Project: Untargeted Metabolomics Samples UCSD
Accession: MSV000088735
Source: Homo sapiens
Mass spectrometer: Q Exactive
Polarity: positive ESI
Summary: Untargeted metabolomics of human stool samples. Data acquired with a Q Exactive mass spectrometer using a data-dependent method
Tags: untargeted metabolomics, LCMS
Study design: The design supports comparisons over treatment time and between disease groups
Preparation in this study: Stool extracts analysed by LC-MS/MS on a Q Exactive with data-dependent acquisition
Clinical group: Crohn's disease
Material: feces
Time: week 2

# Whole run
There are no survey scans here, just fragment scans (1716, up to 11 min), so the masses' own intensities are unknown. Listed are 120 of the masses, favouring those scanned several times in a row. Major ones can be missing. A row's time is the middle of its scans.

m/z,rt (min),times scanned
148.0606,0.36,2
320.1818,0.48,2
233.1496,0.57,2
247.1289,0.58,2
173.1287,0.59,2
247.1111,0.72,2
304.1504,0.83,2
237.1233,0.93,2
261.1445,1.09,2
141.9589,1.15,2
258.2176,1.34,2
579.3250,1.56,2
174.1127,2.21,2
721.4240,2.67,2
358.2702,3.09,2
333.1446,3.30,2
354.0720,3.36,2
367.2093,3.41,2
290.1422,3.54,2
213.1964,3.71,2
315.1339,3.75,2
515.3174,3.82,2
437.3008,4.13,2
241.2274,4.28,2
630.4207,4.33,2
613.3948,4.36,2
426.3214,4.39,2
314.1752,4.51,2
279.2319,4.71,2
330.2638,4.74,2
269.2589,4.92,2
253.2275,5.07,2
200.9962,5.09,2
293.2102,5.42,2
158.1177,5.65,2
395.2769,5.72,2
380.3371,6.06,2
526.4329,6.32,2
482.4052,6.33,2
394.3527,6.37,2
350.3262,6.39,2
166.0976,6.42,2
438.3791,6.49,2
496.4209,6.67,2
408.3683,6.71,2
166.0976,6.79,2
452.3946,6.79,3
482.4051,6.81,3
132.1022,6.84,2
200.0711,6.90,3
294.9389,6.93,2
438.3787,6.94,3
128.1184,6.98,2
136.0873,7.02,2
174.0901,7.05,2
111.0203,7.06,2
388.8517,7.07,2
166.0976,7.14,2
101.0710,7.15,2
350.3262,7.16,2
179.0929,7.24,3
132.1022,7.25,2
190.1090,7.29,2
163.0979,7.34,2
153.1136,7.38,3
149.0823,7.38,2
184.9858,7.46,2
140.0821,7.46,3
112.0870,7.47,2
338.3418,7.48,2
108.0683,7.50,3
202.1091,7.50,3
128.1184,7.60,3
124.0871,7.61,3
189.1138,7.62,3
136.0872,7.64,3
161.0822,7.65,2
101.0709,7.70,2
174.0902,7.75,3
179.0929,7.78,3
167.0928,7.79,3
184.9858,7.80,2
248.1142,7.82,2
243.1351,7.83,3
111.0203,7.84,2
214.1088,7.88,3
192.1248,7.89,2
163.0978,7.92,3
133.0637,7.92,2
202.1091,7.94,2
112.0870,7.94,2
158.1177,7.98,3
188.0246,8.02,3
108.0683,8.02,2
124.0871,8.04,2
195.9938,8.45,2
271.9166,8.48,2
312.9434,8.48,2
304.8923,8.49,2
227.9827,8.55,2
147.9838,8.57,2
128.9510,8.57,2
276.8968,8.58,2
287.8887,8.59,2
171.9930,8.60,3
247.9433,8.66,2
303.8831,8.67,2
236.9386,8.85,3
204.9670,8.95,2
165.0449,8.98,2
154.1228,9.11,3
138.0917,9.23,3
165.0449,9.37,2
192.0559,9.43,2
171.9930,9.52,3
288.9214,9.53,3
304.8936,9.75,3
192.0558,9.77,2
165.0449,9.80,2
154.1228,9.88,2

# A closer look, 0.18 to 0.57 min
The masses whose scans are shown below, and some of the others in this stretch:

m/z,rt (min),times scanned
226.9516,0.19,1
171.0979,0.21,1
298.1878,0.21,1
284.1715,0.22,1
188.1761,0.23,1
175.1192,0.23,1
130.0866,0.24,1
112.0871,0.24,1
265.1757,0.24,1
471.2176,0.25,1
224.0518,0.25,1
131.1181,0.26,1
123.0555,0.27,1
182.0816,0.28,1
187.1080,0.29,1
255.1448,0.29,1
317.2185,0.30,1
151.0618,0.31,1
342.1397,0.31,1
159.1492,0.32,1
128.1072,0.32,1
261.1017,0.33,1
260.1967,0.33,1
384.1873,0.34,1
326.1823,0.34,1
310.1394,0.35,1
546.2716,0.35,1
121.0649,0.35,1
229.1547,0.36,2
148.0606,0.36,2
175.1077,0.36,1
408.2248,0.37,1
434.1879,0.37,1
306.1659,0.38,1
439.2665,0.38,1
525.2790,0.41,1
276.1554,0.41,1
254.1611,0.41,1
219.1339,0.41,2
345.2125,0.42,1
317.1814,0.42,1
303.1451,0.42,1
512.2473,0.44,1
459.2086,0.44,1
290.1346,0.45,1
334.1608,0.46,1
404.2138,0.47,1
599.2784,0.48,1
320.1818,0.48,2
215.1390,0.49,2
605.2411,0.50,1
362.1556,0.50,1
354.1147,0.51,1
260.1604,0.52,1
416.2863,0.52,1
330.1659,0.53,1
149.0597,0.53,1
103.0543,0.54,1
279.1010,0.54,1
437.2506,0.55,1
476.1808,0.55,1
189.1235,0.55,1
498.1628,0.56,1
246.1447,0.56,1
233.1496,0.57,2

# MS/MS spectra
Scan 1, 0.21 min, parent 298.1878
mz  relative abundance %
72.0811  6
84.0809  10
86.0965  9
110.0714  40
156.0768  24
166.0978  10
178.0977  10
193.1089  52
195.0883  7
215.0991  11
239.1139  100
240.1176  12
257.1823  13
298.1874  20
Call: Tentative composition C13H24N5O3+. This scan alone may not settle the call. Confidence 0.75.
Peak assignments:
298.1874 C13H24N5O3+ precursor
239.1139 C10H15N4O3+
195.0883 C8H11N4O2+
193.1089 C9H13N4O+
178.0977 C9H12N3O+
166.0978 C8H12N3O+
156.0768 C6H10N3O2+
110.0714 C5H8N3+
86.0965 C5H12N+
84.0809 C5H10N+
72.0811 C4H10N+

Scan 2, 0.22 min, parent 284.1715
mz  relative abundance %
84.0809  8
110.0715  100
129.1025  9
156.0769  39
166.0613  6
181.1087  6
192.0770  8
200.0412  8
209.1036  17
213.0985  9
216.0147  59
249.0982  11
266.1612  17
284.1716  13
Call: Likely formula C12H21N5O3 ([M+H]+, ion C12H22N5O3+). Confidence 0.94.
Peak assignments:
284.1716 C12H22N5O3+ precursor
266.1612 C12H20N5O2+
213.0985 C8H13N4O3+
209.1036 C9H13N4O2+
192.0770 C9H10N3O2+
181.1087 C8H13N4O+
166.0613 C7H8N3O2+
156.0769 C6H10N3O2+
129.1025 C6H13N2O+
110.0715 C5H8N3+
84.0809 C5H10N+
Ranked candidates for C12H21N5O3 [M+H]+:
Histidinyl-Lysine, NCCCCC(NC(=O)C(N)Cc1c[nH]cn1)C(=O)O: 19%
something else: 81%

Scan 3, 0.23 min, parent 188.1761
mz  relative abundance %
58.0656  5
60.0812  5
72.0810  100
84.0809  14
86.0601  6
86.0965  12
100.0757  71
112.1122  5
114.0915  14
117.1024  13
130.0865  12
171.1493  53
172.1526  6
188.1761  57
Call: [M+H]+ of N1-Acetylspermidine (C9H21N3O); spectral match. CC(=O)NCCCNCCCCN Isomers are not excluded. Compound class: Organic acids and derivatives / Carboximidic acids and derivatives.
Peak assignments:
188.1761 C9H22N3O+ precursor
171.1493 C9H19N2O+
117.1024 C5H13N2O+ (*NCCCNC(C)=O)
114.0915 C6H12NO+
112.1122 C7H14N+
100.0757 C5H10NO+ (*CCCNC(C)=O)
86.0965 C5H12N+
84.0809 C5H10N+
72.0810 C4H10N+ (*CCCCN)
58.0656 C3H8N+

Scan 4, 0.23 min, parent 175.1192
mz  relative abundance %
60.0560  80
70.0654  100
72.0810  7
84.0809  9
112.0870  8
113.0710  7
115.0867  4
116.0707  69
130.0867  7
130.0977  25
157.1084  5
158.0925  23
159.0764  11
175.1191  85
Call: Level 2: Arginine | C6H14N4O2 | [M+H]+ | N=C(N)NCCCC(N)C(=O)O. (Organic acids and derivatives / Carboxylic acids and derivatives).
Peak assignments:
175.1191 C6H15N4O2+ precursor
158.0925 C6H12N3O2+
157.1084 C6H13N4O+
130.0977 C5H12N3O+
116.0707 C5H10NO2+ (*CCCC(N)C(=O)O)
115.0867 C5H11N2O+
113.0710 C5H9N2O+
112.0870 C5H10N3+
72.0810 C4H10N+
70.0654 C4H8N+

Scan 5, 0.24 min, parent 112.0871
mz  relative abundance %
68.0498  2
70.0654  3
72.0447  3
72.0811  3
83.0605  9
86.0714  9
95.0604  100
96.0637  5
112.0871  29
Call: [M+H]+ of C5H9N3, probably Histamine, NCCc1c[nH]cn1. Confidence 0.79.
Peak assignments:
112.0871 C5H10N3+ precursor
95.0604 C5H7N2+
86.0714 C3H8N3+
83.0605 C4H7N2+
Ranked candidates for C5H9N3 [M+H]+:
Histamine, NCCc1c[nH]cn1: 79%
something else: 21%

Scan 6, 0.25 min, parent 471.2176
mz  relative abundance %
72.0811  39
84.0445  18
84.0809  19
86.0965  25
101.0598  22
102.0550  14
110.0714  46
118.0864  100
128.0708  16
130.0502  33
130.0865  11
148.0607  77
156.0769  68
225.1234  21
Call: Likely formula C18H34N2O12 ([M+H]+, ion C18H35N2O12+). This scan alone may not settle the call. Confidence 0.89.
Peak assignments:
225.1234 C11H17N2O3+
148.0607 C5H10NO4+
130.0865 C6H12NO2+
130.0502 C5H8NO3+
128.0708 C6H10NO2+
118.0864 C5H12NO2+
102.0550 C4H8NO2+
101.0598 C5H9O2+
86.0965 C5H12N+
84.0809 C5H10N+
84.0445 C4H6NO+
72.0811 C4H10N+
Ranked candidates for C18H34N2O12 [M+H]+:
NC(CCCCNCC(=O)C(O)C(OC1OC(CO)C(O)C(O)C1O)C(O)CO)C(=O)O: 11%
NC(CCCCNCC1(O)OCC(O)C(OC2OC(CO)C(O)C(O)C2O)C1O)C(=O)O: 8%
NCCCCC(NCC1(O)OCC(O)C(OC2OC(CO)C(O)C(O)C2O)C1O)C(=O)O: 4%
something else: 77%

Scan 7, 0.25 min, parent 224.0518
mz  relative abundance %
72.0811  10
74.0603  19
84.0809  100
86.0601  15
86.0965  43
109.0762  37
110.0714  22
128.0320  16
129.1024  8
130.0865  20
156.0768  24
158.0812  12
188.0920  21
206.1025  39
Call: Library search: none. No confident formula. Low-mass fragments fit 86.0601 C4H8NO+, 84.0809 C5H10N+, 74.0603 C3H8NO+, 72.0811 C4H10N+. Possible markers: 84.0809 (lysine or pipecolate immonium).

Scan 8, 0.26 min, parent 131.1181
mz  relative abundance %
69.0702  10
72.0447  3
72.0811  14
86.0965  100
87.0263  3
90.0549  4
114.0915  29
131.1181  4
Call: Ion formula C6H15N2O+; adduct and structure open. Confidence 1.00. Class: Carboxylic acids and derivatives.
Peak assignments:
131.1181 C6H15N2O+ precursor
114.0915 C6H12NO+
86.0965 C5H12N+
72.0811 C4H10N+
69.0702 C5H9+
Ranked candidates for C6H14N2O [M+H]+:
N-(5-aminopentyl)formamide, NCCCCCNC=O: 16%
something else: 84%

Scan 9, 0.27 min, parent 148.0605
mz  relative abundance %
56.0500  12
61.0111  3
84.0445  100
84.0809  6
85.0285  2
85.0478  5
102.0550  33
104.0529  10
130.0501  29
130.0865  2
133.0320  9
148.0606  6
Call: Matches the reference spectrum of glutamic acid. Formula C5H9NO4, ion [M+H]+, structure NC(CCC(=O)O)C(=O)O. Isomers are not excluded. Belongs to Carboxylic acids and derivatives.
Peak assignments:
148.0606 C5H10NO4+ precursor
130.0501 C5H8NO3+
102.0550 C4H8NO2+
85.0285 C4H5O2+
84.0445 C4H6NO+
56.0500 C3H6N+

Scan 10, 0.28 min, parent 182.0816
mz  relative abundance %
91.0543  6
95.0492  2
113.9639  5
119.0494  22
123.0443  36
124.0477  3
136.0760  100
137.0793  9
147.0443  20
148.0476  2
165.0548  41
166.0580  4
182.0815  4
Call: [M+H]+, C9H11NO3, O=C(O)C(N)Cc1ccc(O)cc1, Tyrosine [level 2].
Peak assignments:
182.0815 C9H12NO3+ precursor
165.0548 C9H9O3+
147.0443 C9H7O2+
136.0760 C8H10NO+
123.0443 C7H7O2+
119.0494 C8H7O+
95.0492 C6H7O+
91.0543 C7H7+

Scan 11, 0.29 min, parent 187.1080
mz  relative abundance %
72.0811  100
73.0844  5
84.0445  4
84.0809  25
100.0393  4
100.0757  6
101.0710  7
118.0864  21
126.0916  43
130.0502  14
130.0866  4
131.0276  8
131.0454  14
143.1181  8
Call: Tentative composition C8H15N2O3+. Confidence 0.70. Class: Carboxylic acids and derivatives.
Peak assignments:
143.1181 C7H15N2O+
131.0454 C4H7N2O3+
130.0502 C5H8NO3+
126.0916 C7H12NO+
118.0864 C5H12NO2+
101.0710 C4H9N2O+
100.0757 C5H10NO+
100.0393 C4H6NO2+
84.0809 C5H10N+
84.0445 C4H6NO+
72.0811 C4H10N+

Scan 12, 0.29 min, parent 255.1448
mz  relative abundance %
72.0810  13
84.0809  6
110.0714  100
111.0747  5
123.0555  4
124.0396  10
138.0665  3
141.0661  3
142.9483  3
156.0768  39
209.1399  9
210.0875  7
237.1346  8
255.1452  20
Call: [M+H]+ of C11H18N4O3; a weak lead is histidyl-dl-valine, CC(C)C(NC(=O)C(N)Cc1cnc[nH]1)C(=O)O or something close to it. Confidence 0.55.
Peak assignments:
255.1452 C11H19N4O3+ precursor
237.1346 C11H17N4O2+
210.0875 C9H12N3O3+
209.1399 C10H17N4O+
156.0768 C6H10N3O2+
124.0396 C6H6NO2+
110.0714 C5H8N3+
84.0809 C5H10N+
72.0810 C4H10N+

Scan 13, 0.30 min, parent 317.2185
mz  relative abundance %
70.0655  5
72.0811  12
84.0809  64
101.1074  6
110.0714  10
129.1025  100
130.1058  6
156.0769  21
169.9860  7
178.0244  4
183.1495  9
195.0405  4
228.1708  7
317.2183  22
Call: Likely formula C14H28N4O4 ([M+H]+, ion C14H29N4O4+). Confidence 0.99.
Peak assignments:
317.2183 C14H29N4O4+ precursor
228.1708 C11H22N3O2+
183.1495 C10H19N2O+
156.0769 C6H10N3O2+
129.1025 C6H13N2O+
110.0714 C5H8N3+
101.1074 C5H13N2+
84.0809 C5H10N+
72.0811 C4H10N+
70.0655 C4H8N+
Ranked candidates for C14H28N4O4 [M+H]+:
Lys-Val-Ala, CC(NC(=O)C(NC(=O)C(N)CCCCN)C(C)C)C(=O)O: 46%
something else: 54%

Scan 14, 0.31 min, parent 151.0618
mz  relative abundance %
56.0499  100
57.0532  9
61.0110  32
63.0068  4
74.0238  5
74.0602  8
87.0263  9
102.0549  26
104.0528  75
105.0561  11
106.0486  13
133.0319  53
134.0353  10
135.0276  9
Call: Tentative composition C6H7N4O+. Some main peaks are unassigned, so the spectrum may be mixed.

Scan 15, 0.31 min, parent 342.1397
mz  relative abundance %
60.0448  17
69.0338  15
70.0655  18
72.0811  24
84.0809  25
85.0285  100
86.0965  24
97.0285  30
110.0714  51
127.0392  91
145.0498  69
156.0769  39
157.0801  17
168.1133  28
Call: Ion formula C12H24NO10+; adduct and structure open. Confidence 1.00.
Peak assignments:
145.0498 C6H9O4+
127.0392 C6H7O3+
97.0285 C5H5O2+
85.0285 C4H5O2+
69.0338 C4H5O+

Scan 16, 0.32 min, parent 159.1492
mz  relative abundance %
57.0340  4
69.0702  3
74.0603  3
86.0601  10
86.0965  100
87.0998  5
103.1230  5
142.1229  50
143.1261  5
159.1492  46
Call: C3:0 Cadaverine, C8H18N2O, [M+H]+, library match (level 2). SMILES CCC(=O)NCCCCCN.
Peak assignments:
159.1492 C8H19N2O+ precursor
142.1229 C8H16NO+
103.1230 C5H15N2+ (*NCCCCCN)
86.0965 C5H12N+ (*CCCCCN)
86.0601 C4H8NO+ (*CNC(=O)CC)
74.0603 C3H8NO+
69.0702 C5H9+
57.0340 C3H5O+

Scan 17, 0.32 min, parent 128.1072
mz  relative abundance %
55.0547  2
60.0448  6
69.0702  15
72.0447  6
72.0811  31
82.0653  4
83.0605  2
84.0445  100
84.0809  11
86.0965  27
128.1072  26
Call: Ion formula C7H14NO+; adduct and structure open. Confidence 0.97.
Peak assignments:
128.1072 C7H14NO+ precursor
86.0965 C5H12N+
84.0809 C5H10N+
84.0445 C4H6NO+
82.0653 C5H8N+
72.0811 C4H10N+
72.0447 C3H6NO+
69.0702 C5H9+
60.0448 C2H6NO+

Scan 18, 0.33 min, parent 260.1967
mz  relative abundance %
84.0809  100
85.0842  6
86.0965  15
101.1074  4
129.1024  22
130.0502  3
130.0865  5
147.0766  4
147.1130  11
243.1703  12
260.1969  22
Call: [M+H]+ of H-Lys-Leu-OH (C12H25N3O3); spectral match. CC(C)CC(NC(=O)C(N)CCCCN)C(=O)O Could also be Lysyl-Isoleucine (CCC(C)C(NC(=O)C(N)CCCCN)C(=O)O). Compound class: Carboxylic acids and derivatives.
Peak assignments:
260.1969 C12H26N3O3+ precursor
243.1703 C12H23N2O3+
147.1130 C6H15N2O2+
147.0766 C5H11N2O3+
130.0865 C6H12NO2+
130.0502 C5H8NO3+
129.1024 C6H13N2O+
101.1074 C5H13N2+
86.0965 C5H12N+
84.0809 C5H10N+

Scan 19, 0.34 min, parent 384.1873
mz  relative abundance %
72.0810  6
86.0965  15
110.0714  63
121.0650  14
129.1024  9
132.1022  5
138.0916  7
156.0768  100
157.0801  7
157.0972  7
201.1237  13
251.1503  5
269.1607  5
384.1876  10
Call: Likely formula C16H25N5O6 ([M+H]+, ion C16H26N5O6+). Confidence 0.94. Class: Polypeptides.
Peak assignments:
384.1876 C16H26N5O6+ precursor
269.1607 C12H21N4O3+
251.1503 C12H19N4O2+
201.1237 C9H17N2O3+
157.0972 C7H13N2O2+
156.0768 C6H10N3O2+
138.0916 C8H12NO+
132.1022 C6H14NO2+
129.1024 C6H13N2O+
121.0650 C8H9O+
110.0714 C5H8N3+
86.0965 C5H12N+
72.0810 C4H10N+

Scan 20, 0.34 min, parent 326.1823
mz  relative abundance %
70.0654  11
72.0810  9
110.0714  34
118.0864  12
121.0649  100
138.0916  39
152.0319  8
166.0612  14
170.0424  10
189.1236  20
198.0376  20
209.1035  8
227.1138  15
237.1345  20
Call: Likely formula C14H23N5O4 ([M+H]+, ion C14H24N5O4+). Confidence 0.97.
Peak assignments:
237.1345 C11H17N4O2+
227.1138 C9H15N4O3+
209.1035 C9H13N4O2+
198.0376 C6H6N4O4+•
189.1236 C8H17N2O3+
166.0612 C7H8N3O2+
138.0916 C8H12NO+
121.0649 C8H9O+
118.0864 C5H12NO2+
110.0714 C5H8N3+
72.0810 C4H10N+
70.0654 C4H8N+

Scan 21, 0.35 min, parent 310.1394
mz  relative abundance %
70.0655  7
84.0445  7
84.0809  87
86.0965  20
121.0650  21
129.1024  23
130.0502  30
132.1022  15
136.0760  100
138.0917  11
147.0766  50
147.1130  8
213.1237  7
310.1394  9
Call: [M+H]+ of C14H19N3O5; a weak lead is tyrosylglutamine, NC(=O)CCC(NC(=O)C(N)Cc1ccc(O)cc1)C(=O)O or something close to it. Confidence 0.68. Class: Carboxylic acids and derivatives.
Peak assignments:
310.1394 C14H20N3O5+ precursor
213.1237 C10H17N2O3+
147.1130 C6H15N2O2+
147.0766 C5H11N2O3+
138.0917 C8H12NO+
136.0760 C8H10NO+
132.1022 C6H14NO2+
130.0502 C5H8NO3+
129.1024 C6H13N2O+
121.0650 C8H9O+
86.0965 C5H12N+
84.0809 C5H10N+
84.0445 C4H6NO+
70.0655 C4H8N+

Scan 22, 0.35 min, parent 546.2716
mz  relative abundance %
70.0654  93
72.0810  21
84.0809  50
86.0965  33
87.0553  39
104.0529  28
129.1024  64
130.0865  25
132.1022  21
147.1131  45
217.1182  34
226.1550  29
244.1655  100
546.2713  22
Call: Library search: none. Formula candidates: C30H36N5O5+, score 0.11. Low-mass fragments fit 147.1131 C6H15N2O2+, 132.1022 C6H14NO2+, 130.0865 C6H12NO2+, 129.1024 C6H13N2O+, 87.0553 C3H7N2O+, 86.0965 C5H12N+, 84.0809 C5H10N+, 72.0810 C4H10N+, 70.0654 C4H8N+. Possible markers: 86.0965 (leucine or isoleucine immonium), 84.0809 (lysine or pipecolate immonium), 70.0654 (proline immonium).

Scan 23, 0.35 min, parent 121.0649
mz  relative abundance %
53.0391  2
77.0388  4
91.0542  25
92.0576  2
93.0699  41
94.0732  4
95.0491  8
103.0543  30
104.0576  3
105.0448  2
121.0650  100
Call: Ion formula C8H9O+; adduct and structure open. Confidence 1.00.
Peak assignments:
121.0650 C8H9O+ precursor
103.0543 C8H7+
95.0491 C6H7O+
93.0699 C7H9+
91.0542 C7H7+
77.0388 C6H5+
53.0391 C4H5+

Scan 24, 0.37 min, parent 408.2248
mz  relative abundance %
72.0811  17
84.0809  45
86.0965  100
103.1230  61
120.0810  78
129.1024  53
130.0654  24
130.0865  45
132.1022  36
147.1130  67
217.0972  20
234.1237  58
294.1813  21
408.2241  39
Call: [M+H]+ of C19H29N5O5; a weak lead is asparagylphenylalanyllysine, NCCCCC(NC(=O)C(Cc1ccccc1)NC(=O)C(N)CC(N)=O)C(=O)O or something close to it. Confidence 0.60. Class: Polypeptides.
Peak assignments:
408.2241 C19H30N5O5+ precursor
294.1813 C15H24N3O3+
234.1237 C12H16N3O2+
217.0972 C12H13N2O2+
147.1130 C6H15N2O2+
132.1022 C6H14NO2+
130.0865 C6H12NO2+
130.0654 C9H8N+
129.1024 C6H13N2O+
120.0810 C8H10N+
103.1230 C5H15N2+
86.0965 C5H12N+
84.0809 C5H10N+
72.0811 C4H10N+

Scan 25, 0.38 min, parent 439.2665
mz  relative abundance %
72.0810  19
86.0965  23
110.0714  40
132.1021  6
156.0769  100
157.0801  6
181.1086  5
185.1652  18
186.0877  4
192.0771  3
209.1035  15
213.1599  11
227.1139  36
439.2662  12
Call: Likely formula C20H34N6O5 ([M+H]+, ion C20H35N6O5+). Confidence 0.99. Class: Polypeptides.
Peak assignments:
439.2662 C20H35N6O5+ precursor
227.1139 C9H15N4O3+
213.1599 C11H21N2O2+
209.1035 C9H13N4O2+
185.1652 C10H21N2O+
181.1086 C8H13N4O+
156.0769 C6H10N3O2+
132.1021 C6H14NO2+
110.0714 C5H8N3+
86.0965 C5H12N+
72.0810 C4H10N+

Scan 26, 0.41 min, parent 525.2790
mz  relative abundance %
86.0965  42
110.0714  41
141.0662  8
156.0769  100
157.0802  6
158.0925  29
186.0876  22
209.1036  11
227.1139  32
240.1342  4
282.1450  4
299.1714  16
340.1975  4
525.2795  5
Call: Tentative composition C22H37N8O7+. Confidence 0.56.
Peak assignments:
525.2795 C22H37N8O7+ precursor
299.1714 C13H23N4O4+
282.1450 C13H20N3O4+
240.1342 C11H18N3O3+
227.1139 C9H15N4O3+
209.1036 C9H13N4O2+
186.0876 C7H12N3O3+
158.0925 C6H12N3O2+
156.0769 C6H10N3O2+
141.0662 C6H9N2O2+
110.0714 C5H8N3+
86.0965 C5H12N+
Ranked candidates for C22H36N8O7 [M+H]+:
CC(C)CC(NC(=O)C(C)NC(=O)C(N)CC(N)=O)C(=O)NC(C)C(=O)NC(Cc1cnc[nH]1)C(=O)O: 8%
CC(C)CC(NC(=O)C(CCC(N)=O)NC(=O)CN)C(=O)NC(C)C(=O)NC(Cc1cnc[nH]1)C(=O)O: 7%
something else: 85%

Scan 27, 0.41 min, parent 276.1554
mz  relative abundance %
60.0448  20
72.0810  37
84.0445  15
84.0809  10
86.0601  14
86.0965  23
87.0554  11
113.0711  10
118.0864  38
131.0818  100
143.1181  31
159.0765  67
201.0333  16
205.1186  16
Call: Likely formula C11H21N3O5 ([M+H]+, ion C11H22N3O5+). Confidence 0.98. Class: Carboxylic acids and derivatives.
Peak assignments:
205.1186 C8H17N2O4+
159.0765 C6H11N2O3+
143.1181 C7H15N2O+
131.0818 C5H11N2O2+
118.0864 C5H12NO2+
113.0711 C5H9N2O+
87.0554 C3H7N2O+
86.0965 C5H12N+
86.0601 C4H8NO+
84.0809 C5H10N+
84.0445 C4H6NO+
72.0810 C4H10N+
60.0448 C2H6NO+
Ranked candidates for C11H21N3O5 [M+H]+:
Ser-Ala-Val, CC(NC(=O)C(N)CO)C(=O)NC(C(=O)O)C(C)C: 41%
Ala-Ser-Val, CC(N)C(=O)NC(CO)C(=O)NC(C(=O)O)C(C)C: 3%
something else: 56%

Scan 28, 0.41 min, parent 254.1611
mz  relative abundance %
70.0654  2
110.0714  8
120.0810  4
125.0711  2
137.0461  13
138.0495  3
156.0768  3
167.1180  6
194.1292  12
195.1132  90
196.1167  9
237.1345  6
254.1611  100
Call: Ion formula C11H20N5O2+; adduct and structure open. Confidence 1.00. Class: Carboxylic acids and derivatives.
Peak assignments:
254.1611 C11H20N5O2+ precursor
237.1345 C11H17N4O2+
195.1132 C10H15N2O2+
194.1292 C10H16N3O+
167.1180 C9H15N2O+
137.0461 C5H5N4O+
120.0810 C8H10N+
110.0714 C5H8N3+

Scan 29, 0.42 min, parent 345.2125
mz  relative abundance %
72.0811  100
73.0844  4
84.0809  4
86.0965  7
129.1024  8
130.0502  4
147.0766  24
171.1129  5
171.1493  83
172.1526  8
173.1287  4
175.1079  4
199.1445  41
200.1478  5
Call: Likely formula C15H28N4O5 ([M+H]+, ion C15H29N4O5+). Confidence 0.76.
Peak assignments:
199.1445 C10H19N2O2+
175.1079 C7H15N2O3+
171.1493 C9H19N2O+
171.1129 C8H15N2O2+
147.0766 C5H11N2O3+
130.0502 C5H8NO3+
129.1024 C6H13N2O+
86.0965 C5H12N+
84.0809 C5H10N+
72.0811 C4H10N+

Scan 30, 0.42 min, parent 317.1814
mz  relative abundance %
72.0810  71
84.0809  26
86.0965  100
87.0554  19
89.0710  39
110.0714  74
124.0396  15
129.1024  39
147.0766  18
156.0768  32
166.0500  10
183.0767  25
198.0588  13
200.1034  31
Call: Tentative composition C13H25N4O5+. This ion alone may not settle the call. Confidence 0.78.
Peak assignments:
200.1034 C8H14N3O3+
183.0767 C8H11N2O3+
166.0500 C8H8NO3+
156.0768 C6H10N3O2+
147.0766 C5H11N2O3+
129.1024 C6H13N2O+
124.0396 C6H6NO2+
110.0714 C5H8N3+
89.0710 C3H9N2O+
87.0554 C3H7N2O+
86.0965 C5H12N+
84.0809 C5H10N+
72.0810 C4H10N+

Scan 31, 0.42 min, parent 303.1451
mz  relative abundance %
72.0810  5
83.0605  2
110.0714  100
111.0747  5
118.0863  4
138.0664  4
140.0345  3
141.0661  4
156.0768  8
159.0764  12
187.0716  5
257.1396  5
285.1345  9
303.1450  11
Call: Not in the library, but it fragments like a known compound (O=C(Cc1ccccc1)NC(Cc1cnc[nH]1)C(=O)O) offset by +29.0265 = +CH3N. So [M+H]+ of C15H18N4O3. The link is tentative.
Peak assignments:
303.1450 C15H19N4O3+ precursor
285.1345 C15H17N4O2+
257.1396 C14H17N4O+
156.0768 C6H10N3O2+
110.0714 C5H8N3+
83.0605 C4H7N2+

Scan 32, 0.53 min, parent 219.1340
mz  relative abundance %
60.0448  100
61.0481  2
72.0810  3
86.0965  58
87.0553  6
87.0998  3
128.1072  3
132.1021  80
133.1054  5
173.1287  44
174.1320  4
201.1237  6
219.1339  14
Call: Neutral formula C9H18N2O4 ([M+H]+); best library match Serylleucine, SMILES CC(C)CC(NC(=O)C(N)CO)C(=O)O. Isomers are not excluded.
Peak assignments:
219.1339 C9H19N2O4+ precursor
201.1237 C9H17N2O3+
173.1287 C8H17N2O2+
132.1021 C6H14NO2+
128.1072 C7H14NO+
87.0553 C3H7N2O+
86.0965 C5H12N+
72.0810 C4H10N+
60.0448 C2H6NO+

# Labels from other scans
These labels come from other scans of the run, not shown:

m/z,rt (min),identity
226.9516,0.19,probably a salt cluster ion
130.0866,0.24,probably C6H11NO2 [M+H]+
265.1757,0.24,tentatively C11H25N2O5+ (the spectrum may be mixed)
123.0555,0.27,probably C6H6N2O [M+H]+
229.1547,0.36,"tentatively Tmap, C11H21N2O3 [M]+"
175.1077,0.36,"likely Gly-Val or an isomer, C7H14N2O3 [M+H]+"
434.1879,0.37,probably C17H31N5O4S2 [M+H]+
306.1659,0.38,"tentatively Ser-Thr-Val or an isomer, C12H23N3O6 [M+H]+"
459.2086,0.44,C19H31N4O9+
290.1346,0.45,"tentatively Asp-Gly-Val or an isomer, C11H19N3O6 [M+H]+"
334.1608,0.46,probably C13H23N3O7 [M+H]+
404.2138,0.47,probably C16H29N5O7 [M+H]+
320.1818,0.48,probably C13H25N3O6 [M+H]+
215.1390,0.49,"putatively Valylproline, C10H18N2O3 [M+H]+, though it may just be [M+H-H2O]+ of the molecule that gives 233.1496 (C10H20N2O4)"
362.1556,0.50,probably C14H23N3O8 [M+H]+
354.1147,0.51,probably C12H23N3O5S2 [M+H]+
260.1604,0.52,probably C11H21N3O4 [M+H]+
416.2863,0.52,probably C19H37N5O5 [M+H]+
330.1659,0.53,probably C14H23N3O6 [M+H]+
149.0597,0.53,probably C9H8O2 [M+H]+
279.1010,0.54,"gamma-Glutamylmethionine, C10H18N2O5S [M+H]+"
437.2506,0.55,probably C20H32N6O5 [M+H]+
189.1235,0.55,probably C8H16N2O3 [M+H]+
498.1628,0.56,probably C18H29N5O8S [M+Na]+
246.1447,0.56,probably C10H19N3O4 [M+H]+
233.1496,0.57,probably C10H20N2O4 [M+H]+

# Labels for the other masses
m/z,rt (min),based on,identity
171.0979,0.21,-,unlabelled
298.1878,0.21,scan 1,tentatively C13H24N5O3+
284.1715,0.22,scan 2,probably C12H21N5O3 [M+H]+
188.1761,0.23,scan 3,"putatively N1-Acetylspermidine, C9H21N3O [M+H]+"
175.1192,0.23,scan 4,"putatively Arginine, C6H14N4O2 [M+H]+"
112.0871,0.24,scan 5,"likely Histamine, C5H9N3 [M+H]+"
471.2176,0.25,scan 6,probably C18H34N2O12 [M+H]+
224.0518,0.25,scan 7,unlabelled
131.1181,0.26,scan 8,C6H15N2O+
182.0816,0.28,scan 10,"putatively Tyrosine, C9H11NO3 [M+H]+"
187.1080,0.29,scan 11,tentatively C8H15N2O3+
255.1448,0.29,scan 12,"tentatively histidyl-dl-valine or an isomer, C11H18N4O3 [M+H]+"
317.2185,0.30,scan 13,probably C14H28N4O4 [M+H]+
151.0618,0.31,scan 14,tentatively C6H7N4O+ (the spectrum may be mixed)
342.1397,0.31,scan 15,C12H24NO10+
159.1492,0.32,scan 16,"putatively C3:0 Cadaverine, C8H18N2O [M+H]+"
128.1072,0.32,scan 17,C7H14NO+
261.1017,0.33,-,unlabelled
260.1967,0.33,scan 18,"putatively H-Lys-Leu-OH or an isomer, C12H25N3O3 [M+H]+"
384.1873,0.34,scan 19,probably C16H25N5O6 [M+H]+
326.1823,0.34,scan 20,probably C14H23N5O4 [M+H]+
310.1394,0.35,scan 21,"tentatively tyrosylglutamine or an isomer, C14H19N3O5 [M+H]+"
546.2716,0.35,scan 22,unlabelled
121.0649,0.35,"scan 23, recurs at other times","C8H9O+ (perhaps background, or a peak's tail)"
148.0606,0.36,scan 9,"putatively glutamic acid, C5H9NO4 [M+H]+"
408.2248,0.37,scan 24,"tentatively asparagylphenylalanyllysine or an isomer, C19H29N5O5 [M+H]+"
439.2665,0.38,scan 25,probably C20H34N6O5 [M+H]+
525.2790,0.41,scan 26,tentatively C22H37N8O7+
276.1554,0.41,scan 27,probably C11H21N3O5 [M+H]+
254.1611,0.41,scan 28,C11H20N5O2+
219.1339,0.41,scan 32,"putatively Serylleucine or an isomer, C9H18N2O4 [M+H]+"
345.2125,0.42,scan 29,probably C15H28N4O5 [M+H]+
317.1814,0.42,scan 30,tentatively C13H25N4O5+
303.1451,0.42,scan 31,probably C15H18N4O3 [M+H]+
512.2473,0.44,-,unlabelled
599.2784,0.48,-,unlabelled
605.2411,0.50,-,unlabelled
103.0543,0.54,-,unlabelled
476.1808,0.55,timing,probably [M+H]+ of the molecule that gives 498.1628 (C18H29N5O8S)

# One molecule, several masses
- At 0.56 min, 2 masses probably come from one molecule, C18H29N5O8S: 498.1628 [M+Na]+ and 476.1808 [M+H]+.